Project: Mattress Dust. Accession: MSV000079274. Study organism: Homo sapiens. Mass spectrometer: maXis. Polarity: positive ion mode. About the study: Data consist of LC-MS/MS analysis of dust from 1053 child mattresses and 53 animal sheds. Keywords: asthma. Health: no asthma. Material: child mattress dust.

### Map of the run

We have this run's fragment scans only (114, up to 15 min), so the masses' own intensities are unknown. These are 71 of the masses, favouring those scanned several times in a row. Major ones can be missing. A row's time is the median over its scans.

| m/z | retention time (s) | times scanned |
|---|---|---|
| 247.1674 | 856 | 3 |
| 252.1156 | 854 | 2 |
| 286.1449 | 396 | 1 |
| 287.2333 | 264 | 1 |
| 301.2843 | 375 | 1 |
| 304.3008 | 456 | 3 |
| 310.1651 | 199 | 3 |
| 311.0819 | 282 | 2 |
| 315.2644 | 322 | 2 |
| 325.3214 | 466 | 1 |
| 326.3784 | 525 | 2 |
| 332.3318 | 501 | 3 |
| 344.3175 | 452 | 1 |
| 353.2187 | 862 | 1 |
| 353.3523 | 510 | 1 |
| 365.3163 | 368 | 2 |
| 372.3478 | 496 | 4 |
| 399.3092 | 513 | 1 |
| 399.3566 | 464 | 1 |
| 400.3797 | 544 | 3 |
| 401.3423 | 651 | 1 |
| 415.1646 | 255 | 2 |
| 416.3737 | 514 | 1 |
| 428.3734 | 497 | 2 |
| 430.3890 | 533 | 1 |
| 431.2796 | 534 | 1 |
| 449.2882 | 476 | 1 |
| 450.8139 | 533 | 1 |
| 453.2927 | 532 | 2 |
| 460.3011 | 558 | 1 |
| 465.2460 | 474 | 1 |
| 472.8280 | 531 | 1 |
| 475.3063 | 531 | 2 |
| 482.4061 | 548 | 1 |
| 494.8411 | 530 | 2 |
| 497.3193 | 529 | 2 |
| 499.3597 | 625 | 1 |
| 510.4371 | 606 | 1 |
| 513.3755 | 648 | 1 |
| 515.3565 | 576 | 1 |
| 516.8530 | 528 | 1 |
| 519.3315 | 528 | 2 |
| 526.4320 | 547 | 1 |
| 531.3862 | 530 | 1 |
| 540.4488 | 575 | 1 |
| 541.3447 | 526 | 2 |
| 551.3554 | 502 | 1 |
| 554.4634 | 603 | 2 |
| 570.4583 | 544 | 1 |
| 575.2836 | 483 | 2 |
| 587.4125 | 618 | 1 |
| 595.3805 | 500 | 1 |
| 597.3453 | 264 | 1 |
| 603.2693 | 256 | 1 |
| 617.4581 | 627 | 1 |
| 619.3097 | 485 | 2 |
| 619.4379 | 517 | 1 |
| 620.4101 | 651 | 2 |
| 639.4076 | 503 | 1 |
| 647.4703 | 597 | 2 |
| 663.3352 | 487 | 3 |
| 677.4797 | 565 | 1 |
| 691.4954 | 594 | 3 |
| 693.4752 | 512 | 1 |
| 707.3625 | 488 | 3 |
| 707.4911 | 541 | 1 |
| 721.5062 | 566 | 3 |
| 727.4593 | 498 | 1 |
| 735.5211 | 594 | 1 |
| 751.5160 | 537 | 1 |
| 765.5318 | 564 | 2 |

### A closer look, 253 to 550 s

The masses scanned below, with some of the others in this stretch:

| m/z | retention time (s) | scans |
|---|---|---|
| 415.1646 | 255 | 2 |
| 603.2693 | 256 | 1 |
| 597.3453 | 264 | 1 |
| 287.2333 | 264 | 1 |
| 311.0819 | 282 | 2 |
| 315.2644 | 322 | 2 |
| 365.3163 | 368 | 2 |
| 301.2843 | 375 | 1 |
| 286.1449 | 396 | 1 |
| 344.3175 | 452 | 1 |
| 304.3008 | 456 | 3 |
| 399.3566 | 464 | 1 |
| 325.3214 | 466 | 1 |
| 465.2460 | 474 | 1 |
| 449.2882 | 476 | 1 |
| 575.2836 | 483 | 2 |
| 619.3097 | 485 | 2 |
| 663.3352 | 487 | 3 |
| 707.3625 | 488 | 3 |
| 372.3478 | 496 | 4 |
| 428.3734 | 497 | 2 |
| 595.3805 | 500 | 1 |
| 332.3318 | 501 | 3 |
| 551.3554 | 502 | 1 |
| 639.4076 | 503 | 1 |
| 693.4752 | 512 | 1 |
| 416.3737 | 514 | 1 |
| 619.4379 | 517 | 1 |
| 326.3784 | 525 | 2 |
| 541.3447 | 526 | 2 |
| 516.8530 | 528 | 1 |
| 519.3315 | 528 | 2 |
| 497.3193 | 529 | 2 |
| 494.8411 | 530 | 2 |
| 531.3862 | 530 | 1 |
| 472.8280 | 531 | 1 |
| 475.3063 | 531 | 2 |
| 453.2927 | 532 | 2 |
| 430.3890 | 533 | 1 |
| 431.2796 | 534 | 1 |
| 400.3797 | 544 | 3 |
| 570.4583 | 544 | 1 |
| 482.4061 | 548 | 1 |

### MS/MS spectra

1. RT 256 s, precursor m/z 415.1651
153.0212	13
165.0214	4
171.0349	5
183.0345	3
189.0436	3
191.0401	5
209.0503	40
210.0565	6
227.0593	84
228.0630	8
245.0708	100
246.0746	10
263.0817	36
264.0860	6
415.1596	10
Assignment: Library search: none. Candidate ion formulas, none certain: C17H27N4O6S+ 0.08.

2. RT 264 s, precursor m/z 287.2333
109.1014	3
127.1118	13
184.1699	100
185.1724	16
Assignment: Likely carboxymethyl-dimethyl-[3-(octanoylamino)propyl]azanium, CCCCCCCC(=O)NCCC[N+](C)(C)CC(=O)[O-] (C15H30N2O3, [M+H]+).
Candidates for C15H30N2O3 [M+H]+, with the chance of each: carboxymethyl-dimethyl-[3-(octanoylamino)propyl]azanium, CCCCCCCC(=O)NCCC[N+](C)(C)CC(=O)[O-]: 0.82; something else: 0.18
Annotated peaks: 184.1699 C11H22NO+ (piece *CCCNC(=O)CCCCCCC); 127.1118 C8H15O+ (piece *C(=O)CCCCCCC)

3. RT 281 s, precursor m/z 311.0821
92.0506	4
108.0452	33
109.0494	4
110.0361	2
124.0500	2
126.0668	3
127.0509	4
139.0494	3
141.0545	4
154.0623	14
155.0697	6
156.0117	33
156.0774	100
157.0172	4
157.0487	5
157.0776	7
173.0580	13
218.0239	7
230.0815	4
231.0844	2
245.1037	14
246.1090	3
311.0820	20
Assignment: Likely Sulfadimethoxine, COc1cc(NS(=O)(=O)c2ccc(N)cc2)nc(OC)n1 (C12H14N4O4S, [M+H]+). Likely class: Benzene and substituted derivatives.
Candidates for C12H14N4O4S [M+H]+, with the chance of each: Sulfadimethoxine, COc1cc(NS(=O)(=O)c2ccc(N)cc2)nc(OC)n1: 0.78; sulphamoprine, COc1cc(OC)nc(NS(=O)(=O)c2ccc(N)cc2)n1: 0.09; Sulfadoxine, COc1ncnc(NS(=O)(=O)c2ccc(N)cc2)c1OC: 0.05; something else: 0.08
Annotated peaks: 311.0820 C12H15N4O4S+ precursor; 245.1037 C12H13N4O2+ (H2O2S lost); 218.0239 C6H8N3O4S+ (piece *S(=O)(=O)Nc1cc(OC)nc(OC)n1); 157.0487 C7H9O4+ (C5H6N4S lost); 156.0774 C6H10N3O2+ (piece *Nc1cc(OC)nc(OC)n1); 156.0117 C6H6NO2S+ (piece *S(=O)(=O)c1ccc(N)cc1); 155.0697 C8H11O3+ (C4H4N4OS lost); 141.0545 C7H9O3+ (C5H6N4OS lost); 127.0509 C5H7N2O2+ (C7H8N2O2S lost); 108.0452 C6H6NO+

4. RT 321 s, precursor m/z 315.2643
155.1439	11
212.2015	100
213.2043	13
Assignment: Tentatively 2-[3-(decanoylamino)propyl-dimethylazaniumyl]acetate, CCCCCCCCCC(=O)NCCC[N+](C)(C)CC(=O)[O-] (C17H34N2O3, [M+H]+).
Candidates for C17H34N2O3 [M+H]+, with the chance of each: 2-[3-(decanoylamino)propyl-dimethylazaniumyl]acetate, CCCCCCCCCC(=O)NCCC[N+](C)(C)CC(=O)[O-]: 0.54; something else: 0.46
Annotated peaks: 212.2015 C13H26NO+ (C4H9NO2 lost); 155.1439 C10H19O+ (C7H16N2O2 lost)

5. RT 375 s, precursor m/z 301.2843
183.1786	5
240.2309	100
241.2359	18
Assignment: [M+H]+ of C17H36N2O2; probably lauramidopropyl dimethylamine oxide, CCCCCCCCCCCC(=O)NCCC[N+](C)(C)[O-] or a near isomer. Likely class: Fatty Acyls.
Annotated peaks: 240.2309 C15H30NO+ (C2H7NO lost)

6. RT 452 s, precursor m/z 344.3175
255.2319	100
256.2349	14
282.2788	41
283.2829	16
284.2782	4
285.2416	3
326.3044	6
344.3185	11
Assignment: Tentative composition C20H42NO3+.
Annotated peaks: 344.3185 C20H42NO3+ precursor; 326.3044 C20H40NO2+ (H2O lost); 282.2788 C18H36NO+ (C2H6O2 lost); 255.2319 C16H31O2+ (C4H11NO lost)

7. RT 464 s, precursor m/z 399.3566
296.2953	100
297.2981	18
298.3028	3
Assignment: [M+H]+ of C23H46N2O3; probably pendecamaine, CCCCCCCCCCCCCCCC(=O)NCCC[N+](C)(C)CC(=O)[O-] or a near isomer. Likely class: Carboxylic acids and derivatives.
Annotated peaks: 296.2953 C19H38NO+ (C4H9NO2 lost)

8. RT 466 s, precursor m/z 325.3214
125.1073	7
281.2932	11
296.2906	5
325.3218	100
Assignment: Tentative composition C20H41N2O+.
Candidates, with the chance of each: 2-(2-pentadecyl-4,5-dihydroimidazol-1-yl)ethanol, CCCCCCCCCCCCCCCC1=NCCN1CCO as [M+H]+: 0.06; CCCCCCCCCCCCCCC1=NCC[N+]1(C)CCO as [M]+: 0.05; 1-(2-pentadecyl-4,5-dihydro-1H-imidazol-3-ium-3-yl)ethanol, CCCCCCCCCCCCCCCC1=[N+](C(C)O)CCN1 as [M+H]+: 0.03; something else: 0.86
Annotated peaks: 325.3218 C20H41N2O+ precursor; 281.2932 C18H37N2+ (C2H4O lost); 125.1073 C7H13N2+

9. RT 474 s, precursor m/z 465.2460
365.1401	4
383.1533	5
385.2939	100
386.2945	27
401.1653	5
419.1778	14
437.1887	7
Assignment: Tentatively CCCCCCCCCCCCOCCOCCOCCOCCOS(=O)(=O)O or a related isomer (C20H42O8S, [M+Na]+).
Annotated peaks: 385.2939 C20H42NaO5+ (SO3 lost)

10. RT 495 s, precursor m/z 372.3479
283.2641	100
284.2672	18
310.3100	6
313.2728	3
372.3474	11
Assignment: Tentatively 2-hexadecanoyloxyethyl-(2-hydroxyethyl)-dimethylazanium, CCCCCCCCCCCCCCCC(=O)OCC[N+](C)(C)CCO or a related isomer (C22H46NO3, [M]+). Likely class: Organonitrogen compounds.
Annotated peaks: 372.3474 C22H46NO3+ precursor; 310.3100 C20H40NO+ (C2H6O2 lost); 283.2641 C18H35O2+ (C4H11NO lost)

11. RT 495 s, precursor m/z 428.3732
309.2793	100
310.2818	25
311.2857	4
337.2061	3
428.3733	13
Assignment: Tentatively CCCCCCCCC=CCCCCCCCC(=O)OCC[N+](C)(CCO)CCO or a related isomer (C25H50NO4, [M]+).
Annotated peaks: 428.3733 C25H50NO4+ precursor; 309.2793 C20H37O2+ (C5H13NO2 lost)

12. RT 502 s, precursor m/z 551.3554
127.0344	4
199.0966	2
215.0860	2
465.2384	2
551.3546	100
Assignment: Tentative composition C31H51O8+.

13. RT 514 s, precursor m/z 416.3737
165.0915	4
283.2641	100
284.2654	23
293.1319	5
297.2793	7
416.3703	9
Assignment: Tentative composition C24H50NO4+.
Annotated peaks: 416.3703 C24H50NO4+ precursor; 297.2793 C19H37O2+ (C5H13NO2 lost); 283.2641 C18H35O2+ (C6H15NO2 lost)

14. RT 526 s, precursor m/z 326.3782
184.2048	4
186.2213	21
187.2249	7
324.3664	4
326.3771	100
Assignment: Tentatively Didecyl-dimethylammonium, CCCCCCCCCC[N+](C)(C)CCCCCCCCCC or a related isomer (C22H48N, [M]+). Likely class: Organonitrogen compounds.
Annotated peaks: 326.3771 C22H48N+ precursor; 186.2213 C12H28N+ (C10H20 lost); 184.2048 C12H26N+ (C10H22 lost)

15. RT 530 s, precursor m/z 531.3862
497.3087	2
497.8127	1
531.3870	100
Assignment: Tentative composition C27H56NaO8+. This ion alone may not settle the call.

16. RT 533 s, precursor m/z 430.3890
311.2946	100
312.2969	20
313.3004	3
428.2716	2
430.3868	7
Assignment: Tentatively bis(2-hydroxyethyl)-methyl-(2-octadecanoyloxyethyl)azanium, CCCCCCCCCCCCCCCCCC(=O)OCC[N+](C)(CCO)CCO or a related isomer (C25H52NO4, [M]+).
Annotated peaks: 430.3868 C25H52NO4+ precursor; 311.2946 C20H39O2+ (C5H13NO2 lost)

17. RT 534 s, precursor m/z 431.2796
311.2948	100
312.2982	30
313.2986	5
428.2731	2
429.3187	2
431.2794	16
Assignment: The ion is C26H39O5+. A better scan would help confirm this.

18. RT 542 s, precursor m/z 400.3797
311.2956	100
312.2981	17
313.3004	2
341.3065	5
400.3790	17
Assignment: Tentatively 2-hydroxyethyl-dimethyl-(2-octadecanoyloxyethyl)azanium, CCCCCCCCCCCCCCCCCC(=O)OCC[N+](C)(C)CCO or a related isomer (C24H50NO3, [M]+).
Annotated peaks: 400.3790 C24H50NO3+ precursor; 341.3065 C21H41O3+ (C3H9N lost); 311.2956 C20H39O2+ (C4H11NO lost)

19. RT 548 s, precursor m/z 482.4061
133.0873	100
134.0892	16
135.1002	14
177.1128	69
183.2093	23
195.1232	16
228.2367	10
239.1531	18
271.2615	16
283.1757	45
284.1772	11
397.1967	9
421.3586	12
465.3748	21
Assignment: Likely formula C25H52O7 ([M+NH4]+, ion C25H56NO7+).
Candidates for C25H52O7 [M+NH4]+, with the chance of each: CCCCCCCCCCCCCOCCOCCOCCOCCOCCOCCO: 0.24; CCCCCCCCCCCC(C)OCCOCCOCCOCCOCCOCCO (in silico): 0.08; something else: 0.68
Annotated peaks: 465.3748 C25H53O7+ (NH3 lost); 283.1757 C12H27O7+ (C13H29N lost); 195.1232 C8H19O5+; 183.2093 C13H27+; 135.1002 C6H15O3+

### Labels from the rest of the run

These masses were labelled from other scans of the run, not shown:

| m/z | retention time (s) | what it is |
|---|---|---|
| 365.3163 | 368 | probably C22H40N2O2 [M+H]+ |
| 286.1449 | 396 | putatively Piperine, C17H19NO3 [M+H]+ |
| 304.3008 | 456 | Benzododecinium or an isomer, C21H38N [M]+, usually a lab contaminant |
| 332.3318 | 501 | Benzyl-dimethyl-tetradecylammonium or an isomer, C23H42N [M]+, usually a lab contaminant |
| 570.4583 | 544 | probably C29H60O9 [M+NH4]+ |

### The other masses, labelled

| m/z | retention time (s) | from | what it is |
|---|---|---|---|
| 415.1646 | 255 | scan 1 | unknown |
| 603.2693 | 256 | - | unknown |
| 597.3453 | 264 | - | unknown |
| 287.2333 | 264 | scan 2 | likely carboxymethyl-dimethyl-[3-(octanoylamino)propyl]azanium, C15H30N2O3 [M+H]+, usually a lab contaminant |
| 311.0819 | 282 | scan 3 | likely Sulfadimethoxine, C12H14N4O4S [M+H]+, often an added standard |
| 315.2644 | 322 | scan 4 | tentatively 2-[3-(decanoylamino)propyl-dimethylazaniumyl]acetate, C17H34N2O3 [M+H]+, usually a lab contaminant |
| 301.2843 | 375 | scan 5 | likely lauramidopropyl dimethylamine oxide or an isomer, C17H36N2O2 [M+H]+, usually a lab contaminant |
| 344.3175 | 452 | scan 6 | tentatively C20H42NO3+ |
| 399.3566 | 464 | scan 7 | likely pendecamaine or an isomer, C23H46N2O3 [M+H]+, usually a lab contaminant |
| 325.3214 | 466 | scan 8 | tentatively C20H41N2O+ |
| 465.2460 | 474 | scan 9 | tentatively CCCCCCCCCCCCOCCOCCOCCOCCOS(=O)(=O)O or an isomer, C20H42O8S [M+Na]+, usually a lab contaminant |
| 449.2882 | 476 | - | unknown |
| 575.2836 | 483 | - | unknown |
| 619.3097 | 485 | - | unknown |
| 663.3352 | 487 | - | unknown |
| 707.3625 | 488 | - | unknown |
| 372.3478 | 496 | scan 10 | tentatively 2-hexadecanoyloxyethyl-(2-hydroxyethyl)-dimethylazanium or an isomer, C22H46NO3 [M]+ |
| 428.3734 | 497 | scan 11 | tentatively CCCCCCCCC=CCCCCCCCC(=O)OCC[N+](C)(CCO)CCO or an isomer, C25H50NO4 [M]+, usually a lab contaminant |
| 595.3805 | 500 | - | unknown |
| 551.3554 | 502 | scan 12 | tentatively C31H51O8+ |
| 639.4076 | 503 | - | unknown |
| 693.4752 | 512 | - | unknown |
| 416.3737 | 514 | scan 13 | tentatively C24H50NO4+ |
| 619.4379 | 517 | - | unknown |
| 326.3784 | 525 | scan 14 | tentatively Didecyl-dimethylammonium or an isomer, C22H48N [M]+, usually a lab contaminant |
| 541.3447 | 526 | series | probably an ethoxylated polymer, one of a series 44.026 Da apart in neutral mass |
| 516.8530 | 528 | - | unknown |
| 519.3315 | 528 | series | probably an ethoxylated polymer, one of a series 44.026 Da apart in neutral mass |
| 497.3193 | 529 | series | probably an ethoxylated polymer, one of a series 44.026 Da apart in neutral mass |
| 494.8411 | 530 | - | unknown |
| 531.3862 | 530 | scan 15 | tentatively C27H56NaO8+ |
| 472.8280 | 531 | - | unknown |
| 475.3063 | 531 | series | probably an ethoxylated polymer, one of a series 44.026 Da apart in neutral mass |
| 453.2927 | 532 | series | probably an ethoxylated polymer, one of a series 44.026 Da apart in neutral mass |
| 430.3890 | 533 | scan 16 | tentatively bis(2-hydroxyethyl)-methyl-(2-octadecanoyloxyethyl)azanium or an isomer, C25H52NO4 [M]+, usually a lab contaminant |
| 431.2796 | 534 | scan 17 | probably C26H39O5+, in a PEG-type series, so probably a contaminant |
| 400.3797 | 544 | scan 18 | tentatively 2-hydroxyethyl-dimethyl-(2-octadecanoyloxyethyl)azanium or an isomer, C24H50NO3 [M]+, usually a lab contaminant |
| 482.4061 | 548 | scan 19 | probably C25H52O7 [M+NH4]+ |